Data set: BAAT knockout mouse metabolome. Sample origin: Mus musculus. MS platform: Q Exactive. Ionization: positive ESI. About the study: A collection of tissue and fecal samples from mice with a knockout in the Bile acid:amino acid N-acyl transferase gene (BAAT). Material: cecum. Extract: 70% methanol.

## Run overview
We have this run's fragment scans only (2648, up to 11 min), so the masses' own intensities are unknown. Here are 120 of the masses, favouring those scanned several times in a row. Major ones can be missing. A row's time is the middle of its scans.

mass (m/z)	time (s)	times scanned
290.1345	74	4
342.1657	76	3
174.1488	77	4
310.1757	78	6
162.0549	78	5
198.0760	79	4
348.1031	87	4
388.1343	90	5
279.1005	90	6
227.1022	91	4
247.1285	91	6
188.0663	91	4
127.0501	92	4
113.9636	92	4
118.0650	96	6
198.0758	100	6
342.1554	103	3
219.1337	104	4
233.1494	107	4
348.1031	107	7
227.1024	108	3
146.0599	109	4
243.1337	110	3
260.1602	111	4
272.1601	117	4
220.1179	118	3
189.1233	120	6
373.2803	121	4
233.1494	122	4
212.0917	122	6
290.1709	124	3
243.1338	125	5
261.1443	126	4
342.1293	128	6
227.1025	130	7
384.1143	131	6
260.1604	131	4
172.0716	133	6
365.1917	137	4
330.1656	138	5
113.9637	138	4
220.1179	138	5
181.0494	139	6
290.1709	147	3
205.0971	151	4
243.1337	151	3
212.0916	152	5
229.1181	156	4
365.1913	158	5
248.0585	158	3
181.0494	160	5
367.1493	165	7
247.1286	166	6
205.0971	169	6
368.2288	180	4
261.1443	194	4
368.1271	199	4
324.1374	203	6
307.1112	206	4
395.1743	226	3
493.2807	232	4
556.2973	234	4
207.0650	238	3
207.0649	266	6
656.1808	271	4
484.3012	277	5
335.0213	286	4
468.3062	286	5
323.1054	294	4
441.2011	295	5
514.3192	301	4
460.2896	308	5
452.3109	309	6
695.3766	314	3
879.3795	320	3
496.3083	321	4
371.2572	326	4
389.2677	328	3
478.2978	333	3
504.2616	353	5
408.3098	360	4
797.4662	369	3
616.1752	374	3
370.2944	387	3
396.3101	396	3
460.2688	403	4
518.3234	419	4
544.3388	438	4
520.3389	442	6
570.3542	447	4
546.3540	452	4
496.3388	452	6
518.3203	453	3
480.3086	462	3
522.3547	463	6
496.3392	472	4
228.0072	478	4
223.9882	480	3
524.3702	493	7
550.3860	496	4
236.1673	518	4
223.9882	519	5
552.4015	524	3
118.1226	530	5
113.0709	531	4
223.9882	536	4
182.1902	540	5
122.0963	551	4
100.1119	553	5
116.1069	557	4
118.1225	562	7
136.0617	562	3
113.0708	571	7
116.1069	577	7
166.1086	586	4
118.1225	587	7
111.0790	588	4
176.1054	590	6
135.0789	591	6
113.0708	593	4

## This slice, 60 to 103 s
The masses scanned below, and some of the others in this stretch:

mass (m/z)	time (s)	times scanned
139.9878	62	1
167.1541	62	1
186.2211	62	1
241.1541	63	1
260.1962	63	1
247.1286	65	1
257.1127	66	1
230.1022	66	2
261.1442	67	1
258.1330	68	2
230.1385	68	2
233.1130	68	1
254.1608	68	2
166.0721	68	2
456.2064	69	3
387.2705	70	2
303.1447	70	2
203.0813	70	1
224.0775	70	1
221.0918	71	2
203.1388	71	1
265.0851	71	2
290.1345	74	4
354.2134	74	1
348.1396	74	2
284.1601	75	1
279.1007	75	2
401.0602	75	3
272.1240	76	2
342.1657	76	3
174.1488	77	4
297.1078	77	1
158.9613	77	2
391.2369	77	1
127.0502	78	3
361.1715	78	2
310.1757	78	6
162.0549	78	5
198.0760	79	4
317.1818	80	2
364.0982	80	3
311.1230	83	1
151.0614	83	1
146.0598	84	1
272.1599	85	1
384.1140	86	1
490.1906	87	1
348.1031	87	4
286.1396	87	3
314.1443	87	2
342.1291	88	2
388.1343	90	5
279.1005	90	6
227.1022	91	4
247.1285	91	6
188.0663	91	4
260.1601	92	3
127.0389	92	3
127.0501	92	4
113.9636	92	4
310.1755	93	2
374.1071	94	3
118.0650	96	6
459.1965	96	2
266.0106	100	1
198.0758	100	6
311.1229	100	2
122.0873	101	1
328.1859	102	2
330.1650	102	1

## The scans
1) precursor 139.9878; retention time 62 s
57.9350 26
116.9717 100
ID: Likely inorganic or metal-containing ion. A better scan would help confirm this. Confidence 0.78.

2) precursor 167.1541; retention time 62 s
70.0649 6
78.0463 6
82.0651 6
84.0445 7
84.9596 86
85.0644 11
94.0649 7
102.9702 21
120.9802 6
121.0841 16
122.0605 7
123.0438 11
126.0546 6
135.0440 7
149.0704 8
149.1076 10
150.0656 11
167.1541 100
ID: Ion formula probably C10H19N2+. A better scan would help confirm this.

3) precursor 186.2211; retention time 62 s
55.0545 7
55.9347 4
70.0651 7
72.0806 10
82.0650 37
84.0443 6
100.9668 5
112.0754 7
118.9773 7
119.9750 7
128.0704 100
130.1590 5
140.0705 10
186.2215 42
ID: Ion formula probably C12H28N+. A better scan would help confirm this. Some main peaks are unassigned, so the spectrum may be mixed.

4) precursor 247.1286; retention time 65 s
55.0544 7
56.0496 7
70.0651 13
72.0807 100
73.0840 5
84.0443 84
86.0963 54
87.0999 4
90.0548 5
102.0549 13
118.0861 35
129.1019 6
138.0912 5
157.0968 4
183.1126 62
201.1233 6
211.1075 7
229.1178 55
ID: Neutral losses: H2O to 229.1178, CH2O2 + H2O to 183.1126, C5H7NO3 to 118.0861. Assigned product ions: 229.1178 C10H17N2O4+, 183.1126 C9H15N2O2+, 118.0861 C5H12NO2+, 86.0963 C5H12N+, 84.0443 C4H6NO+, 72.0807 C4H10N+. [M+H]+ of C10H18N2O5; a weak lead is H-glu-val-oh, CC(C)C(NC(=O)C(N)CCC(=O)O)C(=O)O or something close to it. Confidence 0.65. Class: Carboxylic acids and derivatives.

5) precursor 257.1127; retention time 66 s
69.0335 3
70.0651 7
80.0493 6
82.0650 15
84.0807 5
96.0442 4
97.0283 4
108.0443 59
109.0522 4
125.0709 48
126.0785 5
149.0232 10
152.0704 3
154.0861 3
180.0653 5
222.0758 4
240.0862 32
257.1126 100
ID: Neutral losses: NH3 to 240.0862, C5H8O4 to 125.0709. Assigned ions: 240.0862 C11H14NO5+, 149.0232 C8H5O3+, 125.0709 C6H9N2O+, 108.0443 C6H6NO+, 82.0650 C5H8N+, 70.0651 C4H8N+. Tentatively 1-(beta-Ribofuranosyl)-1,4-dihydronicotinamide, NC(=O)C1=CN(C2OC(CO)C(O)C2O)C=CC1 (C11H16N2O5, [M+H]+). Confidence 0.51.
Chance of each structure for C11H16N2O5 [M+H]+: 1-(beta-Ribofuranosyl)-1,4-dihydronicotinamide, NC(=O)C1=CN(C2OC(CO)C(O)C2O)C=CC1 (51%); other (49%)

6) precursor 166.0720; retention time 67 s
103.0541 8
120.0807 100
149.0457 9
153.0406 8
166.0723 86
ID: Ion formula probably C6H8N5O+. Some main peaks are unassigned, so the spectrum may be mixed.

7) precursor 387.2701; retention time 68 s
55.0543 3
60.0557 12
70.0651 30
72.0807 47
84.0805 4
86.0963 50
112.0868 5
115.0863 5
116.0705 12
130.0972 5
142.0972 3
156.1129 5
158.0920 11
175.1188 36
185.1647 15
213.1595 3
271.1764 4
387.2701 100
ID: Fragment formulas: 86.0963 C5H12N+, 72.0807 C4H10N+. [M+H]+ of C17H34N6O4; a weak lead is VIR, CCC(C)C(NC(=O)C(N)C(C)C)C(=O)NC(CCCN=C(N)N)C(=O)O or something close to it. Confidence 0.52.
Chance of each structure for C17H34N6O4 [M+H]+: VIR, CCC(C)C(NC(=O)C(N)C(C)C)C(=O)NC(CCCN=C(N)N)C(=O)O (18%); valylleucylarginine, CC(C)CC(NC(=O)C(N)C(C)C)C(=O)NC(CCCN=C(N)N)C(=O)O (10%); other (72%)

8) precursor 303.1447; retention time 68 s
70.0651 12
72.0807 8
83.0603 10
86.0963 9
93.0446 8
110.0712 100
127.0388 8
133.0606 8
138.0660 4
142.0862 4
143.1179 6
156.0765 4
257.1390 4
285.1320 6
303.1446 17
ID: Assigned ions: 110.0712 C5H8N3+, 86.0963 C5H12N+, 83.0603 C4H7N2+, 70.0651 C4H8N+. [M+H]+ of C15H18N4O3; a weak lead is Histidinyl-Phenylalanine, NC(Cc1cnc[nH]1)C(=O)NC(Cc1ccccc1)C(=O)O or something close to it. Confidence 0.52. Class: Carboxylic acids and derivatives.
Chance of each structure for C15H18N4O3 [M+H]+: Histidinyl-Phenylalanine, NC(Cc1cnc[nH]1)C(=O)NC(Cc1ccccc1)C(=O)O (34%); Phe-his, NC(Cc1ccccc1)C(=O)NC(Cc1cnc[nH]1)C(=O)O (5%); other (61%)

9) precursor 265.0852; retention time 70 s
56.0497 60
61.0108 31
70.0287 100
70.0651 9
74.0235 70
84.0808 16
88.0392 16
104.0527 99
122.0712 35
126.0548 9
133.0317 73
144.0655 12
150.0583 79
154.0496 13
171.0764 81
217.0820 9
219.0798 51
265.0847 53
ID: Neutral losses: CH2O2 to 219.0798. Peaks explained: 171.0764 C7H11N2O3+, 104.0527 C4H10NS+, 70.0287 C3H4NO+. [M+H]+ of C9H16N2O5S, probably CSCCC(NC(=O)CC(N)C(=O)O)C(=O)O. Confidence 0.78.
Chance of each structure for C9H16N2O5S [M+H]+: CSCCC(NC(=O)CC(N)C(=O)O)C(=O)O (78%); other (22%)

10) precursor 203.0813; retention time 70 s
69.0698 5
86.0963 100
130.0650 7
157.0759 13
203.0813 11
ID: Neutral losses: CH2O2 to 157.0759. Composition C11H11N2O2+; not identified further. A better scan would help confirm this. Some main peaks are unassigned, so the spectrum may be mixed.

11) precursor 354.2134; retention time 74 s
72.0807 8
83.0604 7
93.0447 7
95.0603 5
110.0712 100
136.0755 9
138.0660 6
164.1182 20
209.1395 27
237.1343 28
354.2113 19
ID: Fragment formulas: 237.1343 C11H17N4O2+, 110.0712 C5H8N3+. [M+H]+ of C16H27N5O4; a weak lead is CC(C)C(NC(=O)C(NC(=O)C(N)Cc1cnc[nH]1)C(C)C)C(=O)O or something close to it. Confidence 0.68.

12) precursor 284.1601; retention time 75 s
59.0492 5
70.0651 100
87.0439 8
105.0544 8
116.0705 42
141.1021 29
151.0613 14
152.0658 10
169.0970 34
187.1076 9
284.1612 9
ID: [M+H]+ of C13H21N3O4; probably Pro-Ala-Pro, CC(NC(=O)C1CCCN1)C(=O)N1CCCC1C(=O)O or a near isomer. Confidence 0.72.

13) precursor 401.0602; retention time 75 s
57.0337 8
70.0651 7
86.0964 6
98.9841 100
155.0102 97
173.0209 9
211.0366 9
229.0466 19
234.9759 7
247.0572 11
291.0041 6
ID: Assigned product ions: 247.0572 C6H16O8P+, 229.0466 C6H14O7P+, 155.0102 C3H8O5P+, 98.9841 H4O4P+. Tentatively bis(glycerophospho)glycerol, O=P(O)(OCC(O)CO)OCC(O)COP(=O)(O)OCC(O)CO (C9H22O13P2, [M+H]+). Confidence 0.62. Class: Organic phosphoric acids and derivatives.
Chance of each structure for C9H22O13P2 [M+H]+: bis(glycerophospho)glycerol, O=P(O)(OCC(O)CO)OCC(O)COP(=O)(O)OCC(O)CO (62%); O=P(O)(OCC(O)CO)OP(=O)(OCC(O)CO)OCC(O)CO (8%); other (30%)

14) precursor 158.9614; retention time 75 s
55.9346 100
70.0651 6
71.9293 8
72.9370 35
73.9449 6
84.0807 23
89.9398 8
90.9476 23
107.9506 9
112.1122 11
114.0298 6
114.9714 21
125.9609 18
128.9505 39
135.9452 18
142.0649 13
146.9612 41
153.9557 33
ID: Likely salt cluster ion. Confidence 0.80.

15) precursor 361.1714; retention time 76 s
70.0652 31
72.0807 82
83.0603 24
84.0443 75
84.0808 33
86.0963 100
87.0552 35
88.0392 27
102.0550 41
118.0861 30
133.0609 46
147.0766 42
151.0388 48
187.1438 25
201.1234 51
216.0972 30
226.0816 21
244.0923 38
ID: Assigned product ions: 201.1234 C9H17N2O3+, 86.0963 C5H12N+, 84.0443 C4H6NO+, 72.0807 C4H10N+. [M+H]+ of C14H24N4O7; a weak lead is Asp-Gln-Val, CC(C)C(NC(=O)C(CCC(N)=O)NC(=O)C(N)CC(=O)O)C(=O)O or something close to it. Confidence 0.51.

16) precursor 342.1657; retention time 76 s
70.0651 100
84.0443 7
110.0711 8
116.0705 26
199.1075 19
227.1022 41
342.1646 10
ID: Assigned ions: 227.1022 C10H15N2O4+, 70.0651 C4H8N+. [M+H]+ of C15H23N3O6; probably Pro-Glu-Pro, O=C(O)CCC(NC(=O)C1CCCN1)C(=O)N1CCCC1C(=O)O or a near isomer. Confidence 0.73. Class: Polypeptides.

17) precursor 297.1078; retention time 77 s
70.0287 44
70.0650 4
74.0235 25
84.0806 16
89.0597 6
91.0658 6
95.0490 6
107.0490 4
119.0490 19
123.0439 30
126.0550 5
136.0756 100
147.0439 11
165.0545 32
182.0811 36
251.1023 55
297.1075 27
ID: Neutral losses: CH2O2 to 251.1023. Assigned ions: 251.1023 C12H15N2O4+, 182.0811 C9H12NO3+, 165.0545 C9H9O3+, 136.0756 C8H10NO+, 123.0439 C7H7O2+, 70.0287 C3H4NO+. Tentatively NC(CC(=O)NC(Cc1ccc(O)cc1)C(=O)O)C(=O)O (C13H16N2O6, [M+H]+). Confidence 0.60.
Chance of each structure for C13H16N2O6 [M+H]+: NC(CC(=O)NC(Cc1ccc(O)cc1)C(=O)O)C(=O)O (60%); Aspartyltyrosine, NC(CC(=O)O)C(=O)NC(Cc1ccc(O)cc1)C(=O)O (9%); other (31%)

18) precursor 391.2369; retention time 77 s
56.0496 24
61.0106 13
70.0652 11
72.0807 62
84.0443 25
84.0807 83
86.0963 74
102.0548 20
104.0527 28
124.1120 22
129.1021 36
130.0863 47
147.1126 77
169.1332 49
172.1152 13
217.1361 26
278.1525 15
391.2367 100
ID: Peaks explained: 147.1126 C6H15N2O2+, 86.0963 C5H12N+, 84.0807 C5H10N+. Likely formula C17H34N4O4S ([M+H]+, ion C17H35N4O4S+). Confidence 0.98.
Chance of each structure for C17H34N4O4S [M+H]+: Leu-Met-Lys, CSCCC(NC(=O)C(N)CC(C)C)C(=O)NC(CCCCN)C(=O)O (15%); isoleucylmethionyllysine, CCC(C)C(N)C(=O)NC(CCSC)C(=O)NC(CCCCN)C(=O)O (6%); other (79%)

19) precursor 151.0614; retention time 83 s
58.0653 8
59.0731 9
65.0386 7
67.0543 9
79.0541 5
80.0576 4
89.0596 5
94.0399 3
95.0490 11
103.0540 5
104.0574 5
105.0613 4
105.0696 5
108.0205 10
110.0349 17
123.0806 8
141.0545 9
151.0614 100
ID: Fragment formulas: 110.0349 C4H4N3O+, 94.0399 C4H4N3+. Composition C6H7N4O+; not identified further.

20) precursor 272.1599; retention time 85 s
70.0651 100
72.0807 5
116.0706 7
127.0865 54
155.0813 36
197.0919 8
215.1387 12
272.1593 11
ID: Fragments: 127.0865 C6H11N2O+, 70.0651 C4H8N+. [M+H]+ of C12H21N3O4; a weak lead is Gly-Pro-Val, CC(C)C(NC(=O)C1CCCN1C(=O)CN)C(=O)O or something close to it. Confidence 0.68. Class: Polypeptides.

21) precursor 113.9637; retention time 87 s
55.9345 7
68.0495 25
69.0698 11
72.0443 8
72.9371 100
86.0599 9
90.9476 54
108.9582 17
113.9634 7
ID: Reads as iron adduct ion (FeC2H4NO+). Confidence 0.97.

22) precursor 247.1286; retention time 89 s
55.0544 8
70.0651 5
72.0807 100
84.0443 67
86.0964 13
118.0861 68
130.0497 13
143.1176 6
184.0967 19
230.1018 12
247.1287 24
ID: Neutral losses: NH3 to 230.1018, C5H7NO3 to 118.0861. Fragments: 118.0861 C5H12NO2+, 72.0807 C4H10N+. [M+H]+ of C10H18N2O5, probably gamma-glutamylvaline, CC(C)C(NC(=O)CCC(N)C(=O)O)C(=O)O. Confidence 0.70. Class: Carboxylic acids and derivatives.
Chance of each structure for C10H18N2O5 [M+H]+: gamma-glutamylvaline, CC(C)C(NC(=O)CCC(N)C(=O)O)C(=O)O (70%); 2-amino-5-[[(1S)-1-carboxybutyl]amino]-5-oxopentanoic acid, CCCC(NC(=O)CCC(N)C(=O)O)C(=O)O (4%); other (26%)

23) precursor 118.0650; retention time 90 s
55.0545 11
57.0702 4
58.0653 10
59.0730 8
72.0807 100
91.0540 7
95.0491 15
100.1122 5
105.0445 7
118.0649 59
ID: Ion formula probably C8H8N+. Some main peaks are unassigned, so the spectrum may be mixed.

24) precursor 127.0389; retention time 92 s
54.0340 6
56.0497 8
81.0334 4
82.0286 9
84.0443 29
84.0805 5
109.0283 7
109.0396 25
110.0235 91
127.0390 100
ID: Peaks explained: 109.0283 C6H5O2+, 81.0334 C5H5O+. Composition C6H7O3+; not identified further.

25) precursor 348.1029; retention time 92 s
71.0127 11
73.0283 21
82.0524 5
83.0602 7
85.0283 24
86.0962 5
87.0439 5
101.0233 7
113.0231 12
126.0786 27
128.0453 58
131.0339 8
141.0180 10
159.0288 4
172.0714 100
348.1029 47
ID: Neutral losses: C6H8O6 to 172.0714. Fragments: 172.0714 C6H10N3O3+, 128.0453 C4H6N3O2+, 85.0283 C4H5O2+, 73.0283 C3H5O2+. [M+H]+ of C12H17N3O9; probably Cc1ncc([N+](=O)[O-])n1CCOC1OC(C(=O)O)C(O)C(O)C1O or a near isomer. Confidence 0.79. Class: Organooxygen compounds.

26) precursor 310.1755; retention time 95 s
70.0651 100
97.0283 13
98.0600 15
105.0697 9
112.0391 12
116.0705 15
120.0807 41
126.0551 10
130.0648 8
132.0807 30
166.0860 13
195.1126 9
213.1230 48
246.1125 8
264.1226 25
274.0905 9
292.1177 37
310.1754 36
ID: Assigned ions: 264.1226 C14H18NO4+, 213.1230 C10H17N2O3+, 132.0807 C9H10N+, 120.0807 C8H10N+, 116.0705 C5H10NO2+, 70.0651 C4H8N+. [M+H]+ of C15H23N3O4; a weak lead is Pro-Pro-Pro, O=C(O)C1CCCN1C(=O)C1CCCN1C(=O)C1CCCN1 or something close to it. Confidence 0.66.

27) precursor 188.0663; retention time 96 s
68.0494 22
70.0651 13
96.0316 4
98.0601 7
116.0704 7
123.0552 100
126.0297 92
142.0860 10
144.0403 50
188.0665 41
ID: Assigned ions: 144.0403 C4H6N3O3+, 126.0297 C4H4N3O2+, 68.0494 C4H6N+. Composition C6H10N3O4+; not identified further. Confidence 1.00.

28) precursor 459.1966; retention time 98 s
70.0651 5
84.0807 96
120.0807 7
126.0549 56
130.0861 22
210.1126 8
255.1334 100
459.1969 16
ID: Ion formula probably C20H31N2O10+. Another ion of the same compound would help confirm this. Confidence 0.52.

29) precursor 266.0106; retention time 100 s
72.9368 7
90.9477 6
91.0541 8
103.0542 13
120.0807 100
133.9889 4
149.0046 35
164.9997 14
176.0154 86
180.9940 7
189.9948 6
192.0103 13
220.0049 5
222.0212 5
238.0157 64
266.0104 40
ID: Reads as iron adduct ion (FeC10H12NO4+). Confidence 0.74.

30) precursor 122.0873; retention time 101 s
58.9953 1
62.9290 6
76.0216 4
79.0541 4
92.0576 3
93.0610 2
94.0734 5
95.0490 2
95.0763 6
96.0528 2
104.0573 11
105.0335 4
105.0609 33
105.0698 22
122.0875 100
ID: Neutral losses: NH3 to 105.0609, HCN to 95.0763.

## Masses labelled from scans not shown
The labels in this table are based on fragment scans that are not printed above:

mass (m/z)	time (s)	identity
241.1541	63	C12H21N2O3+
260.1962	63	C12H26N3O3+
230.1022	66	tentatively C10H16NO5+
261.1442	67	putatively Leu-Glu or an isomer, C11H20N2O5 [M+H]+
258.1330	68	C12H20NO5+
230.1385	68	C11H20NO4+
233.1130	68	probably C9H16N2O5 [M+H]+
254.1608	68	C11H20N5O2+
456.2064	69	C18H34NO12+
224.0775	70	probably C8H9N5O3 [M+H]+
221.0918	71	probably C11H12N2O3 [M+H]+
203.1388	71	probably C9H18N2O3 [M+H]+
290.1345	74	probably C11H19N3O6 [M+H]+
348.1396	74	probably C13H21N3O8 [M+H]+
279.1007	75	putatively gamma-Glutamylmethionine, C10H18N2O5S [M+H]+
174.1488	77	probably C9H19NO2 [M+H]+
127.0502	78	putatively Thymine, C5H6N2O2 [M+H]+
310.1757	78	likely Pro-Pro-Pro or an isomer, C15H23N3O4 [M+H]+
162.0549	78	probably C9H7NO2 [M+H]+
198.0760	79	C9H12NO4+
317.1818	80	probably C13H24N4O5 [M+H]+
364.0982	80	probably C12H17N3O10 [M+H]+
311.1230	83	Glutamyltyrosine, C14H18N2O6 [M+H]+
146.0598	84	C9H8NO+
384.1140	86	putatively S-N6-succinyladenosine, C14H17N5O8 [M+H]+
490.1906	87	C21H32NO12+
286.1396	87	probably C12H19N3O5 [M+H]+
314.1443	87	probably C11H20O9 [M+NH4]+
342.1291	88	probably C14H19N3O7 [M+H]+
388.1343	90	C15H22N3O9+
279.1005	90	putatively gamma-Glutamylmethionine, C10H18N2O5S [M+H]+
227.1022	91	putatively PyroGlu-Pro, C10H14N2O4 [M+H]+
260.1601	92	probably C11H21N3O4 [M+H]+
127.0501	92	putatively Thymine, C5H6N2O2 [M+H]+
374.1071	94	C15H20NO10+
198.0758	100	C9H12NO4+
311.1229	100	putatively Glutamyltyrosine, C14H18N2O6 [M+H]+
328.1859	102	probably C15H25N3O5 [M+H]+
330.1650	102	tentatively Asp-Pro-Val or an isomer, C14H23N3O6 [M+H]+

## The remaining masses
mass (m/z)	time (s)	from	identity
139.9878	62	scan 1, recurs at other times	probably an inorganic or metal-containing ion (perhaps background, or a peak's tail)
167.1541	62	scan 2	tentatively C10H19N2+
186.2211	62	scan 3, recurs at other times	tentatively C12H28N+ (the spectrum may be mixed) (perhaps background, or a peak's tail)
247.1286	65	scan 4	tentatively H-glu-val-oh or an isomer, C10H18N2O5 [M+H]+
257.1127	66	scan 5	tentatively 1-(beta-Ribofuranosyl)-1,4-dihydronicotinamide, C11H16N2O5 [M+H]+
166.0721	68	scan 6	tentatively C6H8N5O+ (the spectrum may be mixed)
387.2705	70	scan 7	tentatively VIR or an isomer, C17H34N6O4 [M+H]+
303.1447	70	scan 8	tentatively Histidinyl-Phenylalanine or an isomer, C15H18N4O3 [M+H]+
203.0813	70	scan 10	probably C11H11N2O2+ (the spectrum may be mixed)
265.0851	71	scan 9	likely CSCCC(NC(=O)CC(N)C(=O)O)C(=O)O, C9H16N2O5S [M+H]+
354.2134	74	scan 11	tentatively CC(C)C(NC(=O)C(NC(=O)C(N)Cc1cnc[nH]1)C(C)C)C(=O)O or an isomer, C16H27N5O4 [M+H]+
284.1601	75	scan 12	likely Pro-Ala-Pro or an isomer, C13H21N3O4 [M+H]+
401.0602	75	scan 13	tentatively bis(glycerophospho)glycerol, C9H22O13P2 [M+H]+
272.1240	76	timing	probably [M+H-H2O]+ of the molecule that gives 290.1345 (C11H19N3O6)
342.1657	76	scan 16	likely Pro-Glu-Pro or an isomer, C15H23N3O6 [M+H]+
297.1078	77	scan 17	tentatively NC(CC(=O)NC(Cc1ccc(O)cc1)C(=O)O)C(=O)O, C13H16N2O6 [M+H]+
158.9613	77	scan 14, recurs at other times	probably a salt cluster ion (perhaps background, or a peak's tail)
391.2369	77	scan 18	probably C17H34N4O4S [M+H]+
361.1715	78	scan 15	tentatively Asp-Gln-Val or an isomer, C14H24N4O7 [M+H]+
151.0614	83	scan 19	probably C6H7N4O+
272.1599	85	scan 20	tentatively Gly-Pro-Val or an isomer, C12H21N3O4 [M+H]+
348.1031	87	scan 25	likely Cc1ncc([N+](=O)[O-])n1CCOC1OC(C(=O)O)C(O)C(O)C1O or an isomer, C12H17N3O9 [M+H]+
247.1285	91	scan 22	likely gamma-glutamylvaline, C10H18N2O5 [M+H]+
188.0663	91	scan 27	C6H10N3O4+
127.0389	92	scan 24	probably C6H7O3+
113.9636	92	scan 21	probably an iron adduct ion
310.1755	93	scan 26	tentatively Pro-Pro-Pro or an isomer, C15H23N3O4 [M+H]+
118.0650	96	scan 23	tentatively C8H8N+ (the spectrum may be mixed)
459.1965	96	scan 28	tentatively C20H31N2O10+
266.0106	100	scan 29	probably an iron adduct ion
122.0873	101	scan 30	unknown

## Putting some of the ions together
- At 74 s, 2 masses probably come from one molecule, C11H19N3O6: 290.1345 [M+H]+ and 272.1240 [M+H-H2O]+.